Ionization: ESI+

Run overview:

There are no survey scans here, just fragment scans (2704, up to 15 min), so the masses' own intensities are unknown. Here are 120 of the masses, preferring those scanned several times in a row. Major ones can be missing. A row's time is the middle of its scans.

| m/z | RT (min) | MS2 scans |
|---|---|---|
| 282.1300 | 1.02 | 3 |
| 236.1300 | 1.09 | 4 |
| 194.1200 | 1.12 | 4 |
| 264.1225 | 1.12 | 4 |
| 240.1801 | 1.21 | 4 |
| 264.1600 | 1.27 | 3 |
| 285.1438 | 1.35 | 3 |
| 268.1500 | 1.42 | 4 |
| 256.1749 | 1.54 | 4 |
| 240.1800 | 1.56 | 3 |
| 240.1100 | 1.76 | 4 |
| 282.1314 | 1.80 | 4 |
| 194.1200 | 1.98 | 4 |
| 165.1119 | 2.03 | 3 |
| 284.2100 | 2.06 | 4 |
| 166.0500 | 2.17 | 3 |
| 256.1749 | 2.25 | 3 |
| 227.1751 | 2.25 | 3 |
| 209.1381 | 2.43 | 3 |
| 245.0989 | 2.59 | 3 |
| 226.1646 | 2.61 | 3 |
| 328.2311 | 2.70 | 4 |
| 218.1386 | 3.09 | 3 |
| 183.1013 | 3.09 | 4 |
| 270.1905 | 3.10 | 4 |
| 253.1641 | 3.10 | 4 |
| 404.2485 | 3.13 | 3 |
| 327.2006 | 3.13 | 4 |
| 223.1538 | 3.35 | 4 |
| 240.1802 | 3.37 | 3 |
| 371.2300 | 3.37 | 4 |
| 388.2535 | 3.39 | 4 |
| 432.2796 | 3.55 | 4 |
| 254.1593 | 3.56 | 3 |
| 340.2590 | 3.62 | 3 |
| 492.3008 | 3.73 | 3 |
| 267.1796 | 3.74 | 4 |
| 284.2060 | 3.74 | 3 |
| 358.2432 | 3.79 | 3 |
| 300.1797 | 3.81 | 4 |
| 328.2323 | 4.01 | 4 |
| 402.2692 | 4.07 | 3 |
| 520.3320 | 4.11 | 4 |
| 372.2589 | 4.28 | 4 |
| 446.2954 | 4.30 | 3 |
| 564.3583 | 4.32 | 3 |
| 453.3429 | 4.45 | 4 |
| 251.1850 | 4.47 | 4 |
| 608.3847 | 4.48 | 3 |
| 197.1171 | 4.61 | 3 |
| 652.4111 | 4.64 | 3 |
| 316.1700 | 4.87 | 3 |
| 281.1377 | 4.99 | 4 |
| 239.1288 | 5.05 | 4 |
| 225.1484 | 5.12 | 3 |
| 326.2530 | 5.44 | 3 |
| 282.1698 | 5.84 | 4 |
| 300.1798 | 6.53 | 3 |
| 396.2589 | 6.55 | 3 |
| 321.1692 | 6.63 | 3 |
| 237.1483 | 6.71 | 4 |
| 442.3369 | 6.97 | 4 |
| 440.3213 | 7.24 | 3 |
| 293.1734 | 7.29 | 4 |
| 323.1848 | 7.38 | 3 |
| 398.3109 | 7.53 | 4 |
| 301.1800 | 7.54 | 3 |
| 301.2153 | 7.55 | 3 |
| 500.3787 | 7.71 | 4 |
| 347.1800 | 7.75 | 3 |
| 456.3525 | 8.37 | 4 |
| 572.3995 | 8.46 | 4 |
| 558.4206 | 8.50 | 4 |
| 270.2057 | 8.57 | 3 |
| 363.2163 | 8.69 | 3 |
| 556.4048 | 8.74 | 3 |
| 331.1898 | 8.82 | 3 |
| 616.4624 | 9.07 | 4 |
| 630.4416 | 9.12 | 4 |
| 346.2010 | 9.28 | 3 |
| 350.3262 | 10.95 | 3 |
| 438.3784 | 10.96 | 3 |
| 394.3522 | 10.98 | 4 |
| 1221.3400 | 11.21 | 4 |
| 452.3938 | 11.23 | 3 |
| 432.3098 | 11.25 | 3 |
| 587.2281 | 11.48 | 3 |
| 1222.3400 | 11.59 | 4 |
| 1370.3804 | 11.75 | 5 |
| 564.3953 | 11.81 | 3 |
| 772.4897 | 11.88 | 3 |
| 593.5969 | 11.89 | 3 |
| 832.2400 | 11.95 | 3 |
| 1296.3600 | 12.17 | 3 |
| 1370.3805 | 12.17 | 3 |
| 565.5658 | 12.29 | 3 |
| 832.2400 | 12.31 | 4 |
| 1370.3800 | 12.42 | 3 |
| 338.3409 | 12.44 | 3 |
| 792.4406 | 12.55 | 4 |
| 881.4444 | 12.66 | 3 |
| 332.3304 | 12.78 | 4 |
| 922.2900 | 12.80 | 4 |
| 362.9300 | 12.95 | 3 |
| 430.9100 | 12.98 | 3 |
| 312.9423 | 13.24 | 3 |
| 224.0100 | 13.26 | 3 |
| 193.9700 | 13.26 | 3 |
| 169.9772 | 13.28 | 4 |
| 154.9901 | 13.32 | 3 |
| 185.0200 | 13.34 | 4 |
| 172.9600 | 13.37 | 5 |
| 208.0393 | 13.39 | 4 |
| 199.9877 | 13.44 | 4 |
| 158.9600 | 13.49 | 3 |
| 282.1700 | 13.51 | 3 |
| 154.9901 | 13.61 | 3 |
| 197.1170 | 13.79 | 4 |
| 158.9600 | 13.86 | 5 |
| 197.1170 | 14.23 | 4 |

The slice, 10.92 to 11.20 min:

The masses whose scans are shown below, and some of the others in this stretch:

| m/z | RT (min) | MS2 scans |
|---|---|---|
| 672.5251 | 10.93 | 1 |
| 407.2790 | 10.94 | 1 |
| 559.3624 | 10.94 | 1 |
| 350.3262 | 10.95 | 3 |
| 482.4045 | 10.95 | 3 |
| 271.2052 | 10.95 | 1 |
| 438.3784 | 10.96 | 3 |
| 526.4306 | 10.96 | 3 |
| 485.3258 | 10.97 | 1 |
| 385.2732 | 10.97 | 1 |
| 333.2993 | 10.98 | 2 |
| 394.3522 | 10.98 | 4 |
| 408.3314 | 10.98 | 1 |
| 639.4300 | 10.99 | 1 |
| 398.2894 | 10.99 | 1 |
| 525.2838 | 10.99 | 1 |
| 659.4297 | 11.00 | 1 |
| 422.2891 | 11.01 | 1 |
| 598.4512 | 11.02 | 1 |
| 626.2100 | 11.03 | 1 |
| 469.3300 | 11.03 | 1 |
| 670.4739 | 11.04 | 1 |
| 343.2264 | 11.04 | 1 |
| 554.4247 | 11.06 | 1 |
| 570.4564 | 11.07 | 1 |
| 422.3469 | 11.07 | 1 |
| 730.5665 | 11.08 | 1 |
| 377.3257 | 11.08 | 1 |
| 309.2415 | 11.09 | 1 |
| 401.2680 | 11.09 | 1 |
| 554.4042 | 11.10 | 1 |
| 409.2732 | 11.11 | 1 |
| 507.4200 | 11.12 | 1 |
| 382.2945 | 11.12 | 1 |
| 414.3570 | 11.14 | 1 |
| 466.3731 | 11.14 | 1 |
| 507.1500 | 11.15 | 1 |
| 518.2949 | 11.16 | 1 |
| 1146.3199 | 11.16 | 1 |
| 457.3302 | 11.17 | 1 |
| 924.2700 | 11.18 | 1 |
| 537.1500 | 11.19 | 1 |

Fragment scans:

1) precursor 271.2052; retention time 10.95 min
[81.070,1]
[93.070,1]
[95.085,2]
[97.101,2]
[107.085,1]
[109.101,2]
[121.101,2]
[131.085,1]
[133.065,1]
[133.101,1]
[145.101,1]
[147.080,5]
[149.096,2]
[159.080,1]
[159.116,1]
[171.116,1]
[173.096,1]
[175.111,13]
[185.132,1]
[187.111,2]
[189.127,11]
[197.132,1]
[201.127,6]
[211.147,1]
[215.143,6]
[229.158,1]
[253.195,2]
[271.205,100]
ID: The ion is C19H27O+.
Peak assignments: 81.070: C6H9+ (loss of C13H18O) | 93.070: C7H9+ (loss of C12H18O) | 95.085: C7H11+ (loss of C12H16O) | 97.101: C7H13+ (loss of C12H14O) | 107.085: C8H11+ (loss of C11H16O) | 109.101: C8H13+ (loss of C11H14O) | 131.085: C10H11+ (loss of C9H16O) | 133.065: C9H9O+ (loss of C10H18) | 147.080: C10H11O+ (loss of C9H16) | 149.096: C10H13O+ (loss of C9H14) | 159.080: C11H11O+ (loss of C8H16) | 171.116: C13H15+ (loss of C6H12O) | 173.096: C12H13O+ (loss of C7H14) | 175.111: C12H15O+ (loss of C7H12) | 185.132: C14H17+ (loss of C5H10O) | 187.111: C13H15O+ (loss of C6H12) | 189.127: C13H17O+ (loss of C6H10) | 197.132: C15H17+ (loss of C4H10O) | 201.127: C14H17O+ (loss of C5H10) | 211.147: C16H19+ (loss of C3H8O) | 215.143: C15H19O+ (loss of C4H8) | 229.158: C16H21O+ (loss of C3H6) | 253.195: C19H25+ (loss of H2O) | 271.205: C19H27O+ (precursor)

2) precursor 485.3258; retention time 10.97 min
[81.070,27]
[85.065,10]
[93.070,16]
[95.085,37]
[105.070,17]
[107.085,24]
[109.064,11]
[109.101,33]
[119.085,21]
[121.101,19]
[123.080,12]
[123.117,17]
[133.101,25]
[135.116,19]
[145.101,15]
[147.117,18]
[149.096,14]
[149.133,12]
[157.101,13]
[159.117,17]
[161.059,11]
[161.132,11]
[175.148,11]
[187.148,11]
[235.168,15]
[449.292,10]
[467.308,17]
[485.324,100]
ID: The ion is C30H45O5+.
Peak assignments: 81.070: C6H9+ | 85.065: C5H9O+ | 93.070: C7H9+ | 95.085: C7H11+ | 105.070: C8H9+ | 107.085: C8H11+ | 109.064: C7H9O+ | 109.101: C8H13+ | 119.085: C9H11+ | 123.080: C8H11O+ | 123.117: C9H15+ | 135.116: C10H15+ | 147.117: C11H15+ | 149.096: C10H13O+ | 149.133: C11H17+ | 157.101: C12H13+ | 161.059: C10H9O2+ | 161.132: C12H17+ | 175.148: C13H19+ | 187.148: C14H19+ | 235.168: C15H23O2+ | 485.324: C30H45O5+ (precursor)

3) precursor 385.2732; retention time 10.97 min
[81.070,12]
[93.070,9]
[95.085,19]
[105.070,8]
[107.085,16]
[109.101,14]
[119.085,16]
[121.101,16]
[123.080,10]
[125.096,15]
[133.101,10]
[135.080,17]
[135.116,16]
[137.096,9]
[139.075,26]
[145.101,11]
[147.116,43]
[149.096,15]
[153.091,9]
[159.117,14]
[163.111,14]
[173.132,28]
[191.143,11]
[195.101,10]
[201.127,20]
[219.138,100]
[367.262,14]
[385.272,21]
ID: The ion is C25H37O3+.
Peak assignments: 81.070: C6H9+ | 93.070: C7H9+ | 95.085: C7H11+ | 105.070: C8H9+ | 107.085: C8H11+ | 109.101: C8H13+ | 119.085: C9H11+ | 123.080: C8H11O+ | 125.096: C8H13O+ | 135.080: C9H11O+ | 135.116: C10H15+ | 137.096: C9H13O+ | 139.075: C8H11O2+ | 147.116: C11H15+ | 149.096: C10H13O+ | 153.091: C9H13O2+ | 163.111: C11H15O+ | 173.132: C13H17+ | 191.143: C13H19O+ (loss of C12H18O2) | 195.101: C11H15O3+ (loss of C14H22) | 201.127: C14H17O+ (loss of C11H20O2) | 219.138: C14H19O2+ (loss of C11H18O) | 367.262: C25H35O2+ (loss of H2O) | 385.272: C25H37O3+ (precursor)

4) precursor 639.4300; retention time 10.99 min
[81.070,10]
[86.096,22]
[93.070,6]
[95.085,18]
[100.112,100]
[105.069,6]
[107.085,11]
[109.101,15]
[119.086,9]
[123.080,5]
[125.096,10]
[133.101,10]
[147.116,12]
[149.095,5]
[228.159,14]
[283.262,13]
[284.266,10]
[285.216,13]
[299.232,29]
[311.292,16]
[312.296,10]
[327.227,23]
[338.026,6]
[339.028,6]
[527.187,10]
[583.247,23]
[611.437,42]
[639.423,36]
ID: C33H59N4O8+; most likely C33H58N4O8 as [M+H]+. No structure assigned. Likely class: Peptidomimetics.
Chance of each structure for C33H58N4O8 [M+H]+: Sporidesmolide-I, CC(C)CC1N=C(O)C(C(C)C)N=C(O)C(C(C)C)OC(=O)C(CC(C)C)N(C)C(=O)C(C(C)C)N=C(O)C(C(C)C)OC1=O: 7% | CC(C)CC1NC(=O)C(C(C)C)NC(=O)CC(C)COC(=O)C(CC(C)C)N(C)C(=O)C(C(C)C)NC(=O)C(C(C)C)OC1=O: 6% | other: 87%
Peak assignments: 81.070: C6H9+ | 86.096: C5H12N+ | 93.070: C7H9+ | 95.085: C7H11+ | 100.112: C6H14N+ | 105.069: C8H9+ | 107.085: C8H11+ | 109.101: C8H13+ | 119.086: C9H11+ | 123.080: C8H11O+ | 125.096: C8H13O+ | 147.116: C11H15+ | 149.095: C10H13O+ | 228.159: C12H22NO3+ | 283.262: C18H35O2+ | 285.216: C15H29N2O3+ | 299.232: C16H31N2O3+ | 327.227: C17H31N2O4+ | 611.437: C32H59N4O7+ (loss of CO)

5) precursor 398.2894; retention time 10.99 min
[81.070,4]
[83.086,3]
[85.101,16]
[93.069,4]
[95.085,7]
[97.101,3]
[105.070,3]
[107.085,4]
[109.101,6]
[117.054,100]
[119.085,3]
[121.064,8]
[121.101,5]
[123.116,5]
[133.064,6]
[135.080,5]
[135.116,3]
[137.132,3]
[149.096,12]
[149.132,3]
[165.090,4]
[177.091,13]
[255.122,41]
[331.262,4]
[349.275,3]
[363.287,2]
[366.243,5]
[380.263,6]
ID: C22H40NO5+; most likely C22H36O5 as [M+NH4]+. No structure assigned.
Peak assignments: 81.070: C6H9+ | 85.101: C6H13+ | 93.069: C7H9+ | 95.085: C7H11+ | 109.101: C8H13+ | 117.054: C5H9O3+ | 121.064: C8H9O+ | 123.116: C9H15+ | 133.064: C9H9O+ | 135.080: C9H11O+ | 149.096: C10H13O+ | 165.090: C10H13O2+ | 177.091: C11H13O2+ | 255.122: C13H19O5+ (loss of C9H21N)

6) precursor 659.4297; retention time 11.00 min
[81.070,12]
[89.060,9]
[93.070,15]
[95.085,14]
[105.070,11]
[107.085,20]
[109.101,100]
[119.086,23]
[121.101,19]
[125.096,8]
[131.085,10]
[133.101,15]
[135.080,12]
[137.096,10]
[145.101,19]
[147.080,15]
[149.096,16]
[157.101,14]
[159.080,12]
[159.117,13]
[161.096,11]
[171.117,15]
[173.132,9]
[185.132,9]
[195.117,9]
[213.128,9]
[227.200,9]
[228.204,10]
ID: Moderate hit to Fucoxanthin, CC(=O)OC1CC(C)(C)C(=C=CC(C)=CC=CC(C)=CC=CC=C(C)C=CC=C(C)C(=O)CC23OC2(C)CC(O)CC3(C)C)C(C)(O)C1; C42H58O6 as [M+H]+. The formula is firmer than the structure. Class: Lipids and lipid-like molecules / Prenol lipids.
Peak assignments: 81.070: C6H9+ | 93.070: C7H9+ | 95.085: C7H11+ | 105.070: C8H9+ | 107.085: C8H11+ | 109.101: C8H13+ | 119.086: C9H11+ | 125.096: C8H13O+ | 131.085: C10H11+ | 135.080: C9H11O+ | 137.096: C9H13O+ | 147.080: C10H11O+ | 149.096: C10H13O+ | 157.101: C12H13+ | 159.080: C11H11O+ | 161.096: C11H13O+ | 171.117: C13H15+ | 173.132: C13H17+ | 185.132: C14H17+ | 195.117: C15H15+ | 213.128: C15H17O+

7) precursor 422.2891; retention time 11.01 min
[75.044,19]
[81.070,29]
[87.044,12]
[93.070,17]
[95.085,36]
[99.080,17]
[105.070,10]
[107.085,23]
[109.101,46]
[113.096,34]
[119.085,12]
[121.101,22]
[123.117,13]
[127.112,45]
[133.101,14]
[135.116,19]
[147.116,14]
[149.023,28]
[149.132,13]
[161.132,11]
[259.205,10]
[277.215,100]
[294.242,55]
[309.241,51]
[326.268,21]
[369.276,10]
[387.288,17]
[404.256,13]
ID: The ion is C24H40NO5+.
Peak assignments: 75.044: C3H7O2+ | 81.070: C6H9+ | 87.044: C4H7O2+ | 93.070: C7H9+ | 95.085: C7H11+ | 99.080: C6H11O+ | 105.070: C8H9+ | 107.085: C8H11+ | 109.101: C8H13+ | 113.096: C7H13O+ | 119.085: C9H11+ | 123.117: C9H15+ | 127.112: C8H15O+ | 135.116: C10H15+ | 147.116: C11H15+ | 149.023: C8H5O3+ | 149.132: C11H17+ | 161.132: C12H17+ | 259.205: C18H27O+ (loss of C6H13NO4) | 277.215: C18H29O2+ (loss of C6H11NO3) | 294.242: C18H32NO2+ (loss of C6H8O3) | 309.241: C19H33O3+ (loss of C5H7NO2) | 326.268: C19H36NO3+ (loss of C5H4O2) | 404.256: C24H36O5+•

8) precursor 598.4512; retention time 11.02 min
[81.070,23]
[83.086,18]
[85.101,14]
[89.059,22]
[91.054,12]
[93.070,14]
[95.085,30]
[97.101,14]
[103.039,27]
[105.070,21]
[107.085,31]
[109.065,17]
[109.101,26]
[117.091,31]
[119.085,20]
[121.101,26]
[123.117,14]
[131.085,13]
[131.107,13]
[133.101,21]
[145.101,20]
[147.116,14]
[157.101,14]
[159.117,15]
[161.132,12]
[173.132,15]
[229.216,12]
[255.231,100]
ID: C30H64NO10+; most likely C30H60O10 as [M+NH4]+. No structure assigned. This scan alone may not settle the call.
Peak assignments: 81.070: C6H9+ | 83.086: C6H11+ | 85.101: C6H13+ | 89.059: C4H9O2+ | 91.054: C7H7+ | 93.070: C7H9+ | 95.085: C7H11+ | 97.101: C7H13+ | 103.039: C4H7O3+ | 105.070: C8H9+ | 107.085: C8H11+ | 109.065: C7H9O+ | 109.101: C8H13+ | 117.091: C6H13O2+ | 119.085: C9H11+ | 123.117: C9H15+ | 131.085: C10H11+ | 131.107: C7H15O2+ | 147.116: C11H15+ | 157.101: C12H13+ | 161.132: C12H17+ | 173.132: C13H17+ | 229.216: C14H29O2+ | 255.231: C16H31O2+

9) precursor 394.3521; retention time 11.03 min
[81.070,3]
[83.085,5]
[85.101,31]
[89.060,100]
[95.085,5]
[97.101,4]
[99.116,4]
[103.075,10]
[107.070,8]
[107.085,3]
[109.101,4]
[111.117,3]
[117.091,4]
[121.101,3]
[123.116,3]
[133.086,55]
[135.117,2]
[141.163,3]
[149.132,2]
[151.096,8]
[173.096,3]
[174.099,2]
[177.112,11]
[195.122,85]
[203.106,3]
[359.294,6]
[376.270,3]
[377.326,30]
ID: C21H48NO5+; most likely C21H44O5 as [M+NH4]+. No structure assigned. Likely class: Organooxygen compounds.
Chance of each structure for C21H44O5 [M+NH4]+: 2-[2-[2-(2-tridecoxyethoxy)ethoxy]ethoxy]ethanol, CCCCCCCCCCCCCOCCOCCOCCOCCO: 13% | 2-[2-[2-(2-tridecan-7-yloxyethoxy)ethoxy]ethoxy]ethanol, CCCCCCC(CCCCCC)OCCOCCOCCOCCO: 6% | CCCCCCCCCCCC(C)OCCOCCOCCOCCO (in silico): 4% | other: 77%
Peak assignments: 83.085: C6H11+ | 85.101: C6H13+ | 95.085: C7H11+ | 103.075: C5H11O2+ | 107.070: C4H11O3+ | 109.101: C8H13+ | 117.091: C6H13O2+ | 151.096: C6H15O4+ | 195.122: C8H19O5+ (loss of C13H29N) | 377.326: C21H45O5+ (loss of NH3)

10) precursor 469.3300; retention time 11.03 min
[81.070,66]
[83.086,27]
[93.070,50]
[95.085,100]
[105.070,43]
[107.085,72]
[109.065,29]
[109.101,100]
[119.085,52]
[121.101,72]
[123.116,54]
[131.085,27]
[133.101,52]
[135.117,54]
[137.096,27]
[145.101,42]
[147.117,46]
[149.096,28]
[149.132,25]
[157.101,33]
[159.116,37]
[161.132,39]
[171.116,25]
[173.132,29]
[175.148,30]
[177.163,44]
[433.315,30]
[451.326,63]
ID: C30H44O4, [M+H]+: CC1(C(=O)O)CCC2(C)CCC3(C)C(=C2C1)CC(=O)C1C2(C)CCC(=O)C(C)(C)C2CCC13C or an isomer (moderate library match).
Peak assignments: 81.070: C6H9+ | 93.070: C7H9+ | 95.085: C7H11+ | 105.070: C8H9+ | 107.085: C8H11+ | 109.065: C7H9O+ | 109.101: C8H13+ | 119.085: C9H11+ | 123.116: C9H15+ | 131.085: C10H11+ | 135.117: C10H15+ | 137.096: C9H13O+ | 147.117: C11H15+ | 149.096: C10H13O+ | 149.132: C11H17+ | 157.101: C12H13+ | 161.132: C12H17+ | 171.116: C13H15+ | 173.132: C13H17+ | 175.148: C13H19+ | 177.163: C13H21+

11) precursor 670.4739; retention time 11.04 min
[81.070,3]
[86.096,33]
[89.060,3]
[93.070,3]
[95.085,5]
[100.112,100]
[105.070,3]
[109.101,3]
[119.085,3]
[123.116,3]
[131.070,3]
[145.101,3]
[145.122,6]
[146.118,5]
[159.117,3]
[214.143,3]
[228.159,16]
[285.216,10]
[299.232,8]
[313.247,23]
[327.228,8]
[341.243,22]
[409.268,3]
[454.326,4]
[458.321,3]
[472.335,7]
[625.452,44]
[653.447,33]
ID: C34H64N5O8+; most likely C34H60N4O8 as [M+NH4]+. No structure assigned. Likely class: Peptidomimetics.
Peak assignments: 86.096: C5H12N+ | 95.085: C7H11+ | 100.112: C6H14N+ | 145.122: C8H17O2+ | 146.118: C7H16NO2+ | 228.159: C12H22NO3+ | 285.216: C15H29N2O3+ | 299.232: C16H31N2O3+ | 313.247: C17H33N2O3+ | 327.228: C17H31N2O4+ | 341.243: C18H33N2O4+ | 454.326: C24H44N3O5+ | 625.452: C33H61N4O7+ (loss of CH3NO) | 653.447: C34H61N4O8+ (loss of NH3)

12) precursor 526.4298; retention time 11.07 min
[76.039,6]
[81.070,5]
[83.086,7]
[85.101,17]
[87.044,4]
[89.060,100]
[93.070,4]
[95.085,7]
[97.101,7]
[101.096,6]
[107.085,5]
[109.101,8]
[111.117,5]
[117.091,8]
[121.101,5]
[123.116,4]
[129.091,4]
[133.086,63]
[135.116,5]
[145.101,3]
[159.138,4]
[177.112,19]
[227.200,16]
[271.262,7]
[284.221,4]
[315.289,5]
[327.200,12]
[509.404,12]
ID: C27H60NO8+; most likely C27H56O8 as [M+NH4]+. No structure assigned. Likely class: Organooxygen compounds.
Peak assignments: 81.070: C6H9+ | 83.086: C6H11+ | 85.101: C6H13+ | 87.044: C4H7O2+ | 93.070: C7H9+ | 95.085: C7H11+ | 97.101: C7H13+ | 101.096: C6H13O+ | 107.085: C8H11+ | 109.101: C8H13+ | 111.117: C8H15+ | 117.091: C6H13O2+ | 135.116: C10H15+ | 227.200: C14H27O2+ | 271.262: C17H35O2+ | 327.200: C14H31O8+ (loss of C13H29N) | 509.404: C27H57O8+ (loss of NH3)

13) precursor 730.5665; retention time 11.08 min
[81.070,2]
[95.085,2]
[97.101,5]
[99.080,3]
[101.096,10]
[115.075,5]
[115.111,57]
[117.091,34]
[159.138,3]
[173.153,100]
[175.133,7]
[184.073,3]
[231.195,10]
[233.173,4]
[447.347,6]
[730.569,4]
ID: C37H80NO12+; most likely C37H76O12 as [M+NH4]+. No structure assigned.
Chance of each structure for C37H76O12 [M+NH4]+: CCCCOCC(C)OCC(C)OCC(C)OCC(C)OCC(C)OCC(C)OCC(C)OCC(C)OCC(C)OCC(C)OCC(C)O: 38% | CCCCOC(C)COC(C)COC(C)COC(C)COC(C)COC(C)COC(C)COC(C)COC(C)COC(C)COC(C)CO: 13% | CCCCOCCCOCCCOCCCOCCCOCCCOCCCOCCCOCCCOCCCOCCCOCCCO: 3% | other: 46%
Peak assignments: 97.101: C7H13+ | 101.096: C6H13O+ | 115.075: C6H11O2+ | 115.111: C7H15O+ | 117.091: C6H13O2+ | 173.153: C10H21O2+ | 175.133: C9H19O3+ | 231.195: C13H27O3+ | 730.569: C37H80NO12+ (precursor)

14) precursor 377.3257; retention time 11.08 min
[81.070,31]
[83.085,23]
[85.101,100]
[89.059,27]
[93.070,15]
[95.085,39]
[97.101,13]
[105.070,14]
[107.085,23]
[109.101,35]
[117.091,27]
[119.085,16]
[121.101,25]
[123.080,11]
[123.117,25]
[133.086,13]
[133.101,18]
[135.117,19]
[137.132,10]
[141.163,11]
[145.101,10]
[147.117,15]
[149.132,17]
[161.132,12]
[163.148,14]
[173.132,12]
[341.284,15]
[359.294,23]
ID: C21H45O5+; most likely C21H44O5 as [M+H]+. No structure assigned.
Peak assignments: 81.070: C6H9+ | 83.085: C6H11+ | 85.101: C6H13+ | 93.070: C7H9+ | 95.085: C7H11+ | 97.101: C7H13+ | 105.070: C8H9+ | 107.085: C8H11+ | 109.101: C8H13+ | 117.091: C6H13O2+ | 119.085: C9H11+ | 123.080: C8H11O+ | 123.117: C9H15+ | 135.117: C10H15+ | 137.132: C10H17+ | 141.163: C10H21+ | 147.117: C11H15+ | 149.132: C11H17+ | 161.132: C12H17+ | 163.148: C12H19+ | 173.132: C13H17+

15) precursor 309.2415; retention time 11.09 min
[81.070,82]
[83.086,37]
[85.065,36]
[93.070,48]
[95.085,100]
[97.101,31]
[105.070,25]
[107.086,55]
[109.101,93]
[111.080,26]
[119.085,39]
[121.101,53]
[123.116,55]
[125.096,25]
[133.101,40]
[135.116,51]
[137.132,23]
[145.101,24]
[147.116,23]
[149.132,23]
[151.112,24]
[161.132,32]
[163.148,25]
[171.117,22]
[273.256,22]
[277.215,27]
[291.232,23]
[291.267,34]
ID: The ion is C19H33O3+.
Peak assignments: 81.070: C6H9+ | 83.086: C6H11+ | 85.065: C5H9O+ | 93.070: C7H9+ | 95.085: C7H11+ | 97.101: C7H13+ | 105.070: C8H9+ | 107.086: C8H11+ | 109.101: C8H13+ | 111.080: C7H11O+ (loss of C12H22O2) | 119.085: C9H11+ (loss of C10H22O3) | 123.116: C9H15+ (loss of C10H18O3) | 125.096: C8H13O+ (loss of C11H20O2) | 135.116: C10H15+ (loss of C9H18O3) | 137.132: C10H17+ (loss of C9H16O3) | 147.116: C11H15+ (loss of C8H18O3) | 149.132: C11H17+ (loss of C8H16O3) | 151.112: C10H15O+ (loss of C9H18O2) | 161.132: C12H17+ (loss of C7H16O3) | 163.148: C12H19+ (loss of C7H14O3) | 277.215: C18H29O2+ (loss of CH4O) | 291.232: C19H31O2+ (loss of H2O)

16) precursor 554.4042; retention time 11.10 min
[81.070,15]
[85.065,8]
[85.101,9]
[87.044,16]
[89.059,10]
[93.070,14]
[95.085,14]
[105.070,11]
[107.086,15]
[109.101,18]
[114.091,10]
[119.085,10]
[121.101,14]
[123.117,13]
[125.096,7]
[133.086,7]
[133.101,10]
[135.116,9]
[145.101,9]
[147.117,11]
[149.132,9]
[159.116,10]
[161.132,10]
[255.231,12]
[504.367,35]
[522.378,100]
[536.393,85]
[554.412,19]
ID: The ion is C31H56NO7+.
Peak assignments: 81.070: C6H9+ | 85.065: C5H9O+ | 85.101: C6H13+ | 87.044: C4H7O2+ | 93.070: C7H9+ | 95.085: C7H11+ | 105.070: C8H9+ | 107.086: C8H11+ | 109.101: C8H13+ | 114.091: C6H12NO+ | 119.085: C9H11+ | 123.117: C9H15+ | 125.096: C8H13O+ | 135.116: C10H15+ | 147.117: C11H15+ | 149.132: C11H17+ | 161.132: C12H17+ | 255.231: C16H31O2+ | 504.367: C30H50NO5+ | 522.378: C30H52NO6+ (loss of CH4O) | 536.393: C31H54NO6+ (loss of H2O)

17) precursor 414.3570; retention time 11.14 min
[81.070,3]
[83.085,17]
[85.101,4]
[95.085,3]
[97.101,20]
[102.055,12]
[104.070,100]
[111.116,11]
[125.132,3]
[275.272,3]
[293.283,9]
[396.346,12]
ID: The ion is C24H48NO4+. Likely class: Carboxylic acids and derivatives.
Peak assignments: 83.085: C6H11+ | 85.101: C6H13+ | 97.101: C7H13+ | 102.055: C4H8NO2+ | 104.070: C4H10NO2+ | 111.116: C8H15+ | 293.283: C20H37O+ (loss of C4H11NO3) | 396.346: C24H46NO3+ (loss of H2O)

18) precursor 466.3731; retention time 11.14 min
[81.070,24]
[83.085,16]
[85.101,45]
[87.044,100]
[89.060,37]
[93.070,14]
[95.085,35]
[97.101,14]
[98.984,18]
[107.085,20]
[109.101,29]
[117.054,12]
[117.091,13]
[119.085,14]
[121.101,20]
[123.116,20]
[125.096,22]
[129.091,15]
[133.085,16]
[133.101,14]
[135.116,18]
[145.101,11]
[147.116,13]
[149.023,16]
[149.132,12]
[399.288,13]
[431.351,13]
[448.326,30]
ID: C24H52NO7+; most likely C24H48O7 as [M+NH4]+. No structure assigned. Likely class: Carboxylic acids and derivatives. This scan alone may not settle the call.
Chance of each structure for C24H48O7 [M+NH4]+: CCCCCCCCCCCCOCCOCCOCCOCCOCCOC(C)=O: 29% | CCCCCCCCCCCCCCOCCOCCOCCOCCOCC(=O)O: 10% | other: 61%
Peak assignments: 81.070: C6H9+ | 83.085: C6H11+ | 85.101: C6H13+ | 87.044: C4H7O2+ | 93.070: C7H9+ | 95.085: C7H11+ | 97.101: C7H13+ | 107.085: C8H11+ | 109.101: C8H13+ | 117.054: C5H9O3+ | 117.091: C6H13O2+ | 119.085: C9H11+ | 123.116: C9H15+ | 125.096: C8H13O+ | 129.091: C7H13O2+ | 135.116: C10H15+ | 147.116: C11H15+ | 149.132: C11H17+

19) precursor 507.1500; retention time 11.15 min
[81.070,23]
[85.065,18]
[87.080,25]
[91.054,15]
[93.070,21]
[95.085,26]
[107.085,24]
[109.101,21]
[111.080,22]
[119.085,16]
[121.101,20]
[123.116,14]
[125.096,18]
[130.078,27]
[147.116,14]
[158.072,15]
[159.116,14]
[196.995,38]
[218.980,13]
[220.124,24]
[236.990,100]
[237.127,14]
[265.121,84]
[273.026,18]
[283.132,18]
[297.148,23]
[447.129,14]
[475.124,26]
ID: Mass differences fit CH4O to 475.124, C2H4O2 to 447.129. Small ions: 147.116 C11H15+, 125.096 C8H13O+, 123.116 C9H15+, 119.085 C9H11+, 111.080 C7H11O+, 109.101 C8H13+, 107.085 C8H11+, 95.085 C7H11+, 93.070 C7H9+, 91.054 C7H7+, 87.080 C5H11O+, 85.065 C5H9O+, 81.070 C6H9+. Ranked ion formulas (unconfirmed): C25H23N4O8+, score 0.10. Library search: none.

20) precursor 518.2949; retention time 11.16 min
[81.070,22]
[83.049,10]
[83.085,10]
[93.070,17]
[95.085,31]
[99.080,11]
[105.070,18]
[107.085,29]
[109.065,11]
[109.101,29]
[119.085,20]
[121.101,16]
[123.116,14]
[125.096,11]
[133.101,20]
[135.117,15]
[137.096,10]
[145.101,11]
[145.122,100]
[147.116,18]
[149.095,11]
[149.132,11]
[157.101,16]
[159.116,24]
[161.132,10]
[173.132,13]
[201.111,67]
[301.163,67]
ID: Ranked ion formulas (unconfirmed): C25H44NO10+, score 0.84. The first would be C25H40O10 as [M+NH4]+. If C25H44NO10+: fragment formulas: 301.163 C15H25O6+, 201.111 C10H17O4+, 173.132 C13H17+, 161.132 C12H17+, 157.101 C12H13+, 149.132 C11H17+, 149.095 C10H13O+, 147.116 C11H15+, 145.122 C8H17O2+, 137.096 C9H13O+, 135.117 C10H15+, 125.096 C8H13O+, 123.116 C9H15+, 119.085 C9H11+, 109.101 C8H13+, 109.065 C7H9O+, 107.085 C8H11+, 105.070 C8H9+, 99.080 C6H11O+, 95.085 C7H11+, 93.070 C7H9+, 83.085 C6H11+, 83.049 C5H7O+, 81.070 C6H9+. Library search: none.

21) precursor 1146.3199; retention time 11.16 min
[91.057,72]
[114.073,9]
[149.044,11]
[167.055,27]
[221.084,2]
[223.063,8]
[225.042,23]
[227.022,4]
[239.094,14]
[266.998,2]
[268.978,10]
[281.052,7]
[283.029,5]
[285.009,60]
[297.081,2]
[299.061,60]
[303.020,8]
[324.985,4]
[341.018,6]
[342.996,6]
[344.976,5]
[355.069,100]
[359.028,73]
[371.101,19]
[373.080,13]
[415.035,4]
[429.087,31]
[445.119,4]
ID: Likely siloxane background ion.

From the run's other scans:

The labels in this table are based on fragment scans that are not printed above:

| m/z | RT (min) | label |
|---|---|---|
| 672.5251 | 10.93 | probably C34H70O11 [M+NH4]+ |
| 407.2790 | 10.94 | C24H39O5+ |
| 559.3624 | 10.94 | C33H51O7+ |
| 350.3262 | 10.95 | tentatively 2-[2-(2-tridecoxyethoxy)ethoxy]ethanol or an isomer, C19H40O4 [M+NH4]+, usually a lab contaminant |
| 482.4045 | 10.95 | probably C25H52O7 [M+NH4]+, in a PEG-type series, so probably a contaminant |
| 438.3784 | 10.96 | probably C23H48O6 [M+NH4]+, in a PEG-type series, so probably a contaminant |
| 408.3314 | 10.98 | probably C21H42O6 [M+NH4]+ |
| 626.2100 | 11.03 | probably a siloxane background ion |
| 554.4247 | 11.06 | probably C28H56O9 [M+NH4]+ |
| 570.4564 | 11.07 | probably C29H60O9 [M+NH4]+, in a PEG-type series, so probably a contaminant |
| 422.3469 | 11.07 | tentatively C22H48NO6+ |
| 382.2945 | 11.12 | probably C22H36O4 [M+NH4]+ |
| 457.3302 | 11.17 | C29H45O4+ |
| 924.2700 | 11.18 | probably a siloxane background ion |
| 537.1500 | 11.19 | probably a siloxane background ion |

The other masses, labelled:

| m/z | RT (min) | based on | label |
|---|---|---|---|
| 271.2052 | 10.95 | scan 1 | C19H27O+ |
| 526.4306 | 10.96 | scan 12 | probably C27H56O8 [M+NH4]+, in a PEG-type series, so probably a contaminant |
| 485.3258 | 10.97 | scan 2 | C30H45O5+ |
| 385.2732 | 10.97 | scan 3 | C25H37O3+ |
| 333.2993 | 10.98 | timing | probably [M+H]+ of the molecule that gives 350.3262 (tentatively 2-[2-(2-tridecoxyethoxy)ethoxy]ethanol or an isomer), usually a lab contaminant |
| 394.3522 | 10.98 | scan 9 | probably C21H44O5 [M+NH4]+, in a PEG-type series, so probably a contaminant |
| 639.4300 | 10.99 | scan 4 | probably C33H58N4O8 [M+H]+ |
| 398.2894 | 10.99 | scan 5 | probably C22H36O5 [M+NH4]+ |
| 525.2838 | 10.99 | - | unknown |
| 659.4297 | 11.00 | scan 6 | tentatively Fucoxanthin or an isomer, C42H58O6 [M+H]+ |
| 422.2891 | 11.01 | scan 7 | C24H40NO5+ |
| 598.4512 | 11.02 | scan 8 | probably C30H60O10 [M+NH4]+ |
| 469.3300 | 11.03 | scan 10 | tentatively CC1(C(=O)O)CCC2(C)CCC3(C)C(=C2C1)CC(=O)C1C2(C)CCC(=O)C(C)(C)C2CCC13C or an isomer, C30H44O4 [M+H]+ |
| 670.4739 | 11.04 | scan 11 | probably C34H60N4O8 [M+NH4]+ |
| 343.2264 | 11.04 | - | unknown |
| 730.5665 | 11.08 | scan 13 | probably C37H76O12 [M+NH4]+, in a PEG-type series, so probably a contaminant |
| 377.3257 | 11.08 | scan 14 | probably C21H44O5 [M+H]+ |
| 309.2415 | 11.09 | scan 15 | C19H33O3+ |
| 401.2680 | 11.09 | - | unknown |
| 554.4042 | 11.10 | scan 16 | C31H56NO7+ |
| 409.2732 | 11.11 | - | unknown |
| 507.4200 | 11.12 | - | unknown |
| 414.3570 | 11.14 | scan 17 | C24H48NO4+ |
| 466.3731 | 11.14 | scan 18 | probably C24H48O7 [M+NH4]+ |
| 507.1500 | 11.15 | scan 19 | unknown |
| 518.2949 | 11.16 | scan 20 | unknown |
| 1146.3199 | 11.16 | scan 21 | probably a siloxane background ion |

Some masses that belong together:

- At 10.95 min, 2 masses probably come from one molecule, tentatively 2-[2-(2-tridecoxyethoxy)ethoxy]ethanol or an isomer (C19H40O4), usually a lab contaminant: 350.3262 [M+NH4]+ and 333.2993 [M+H]+.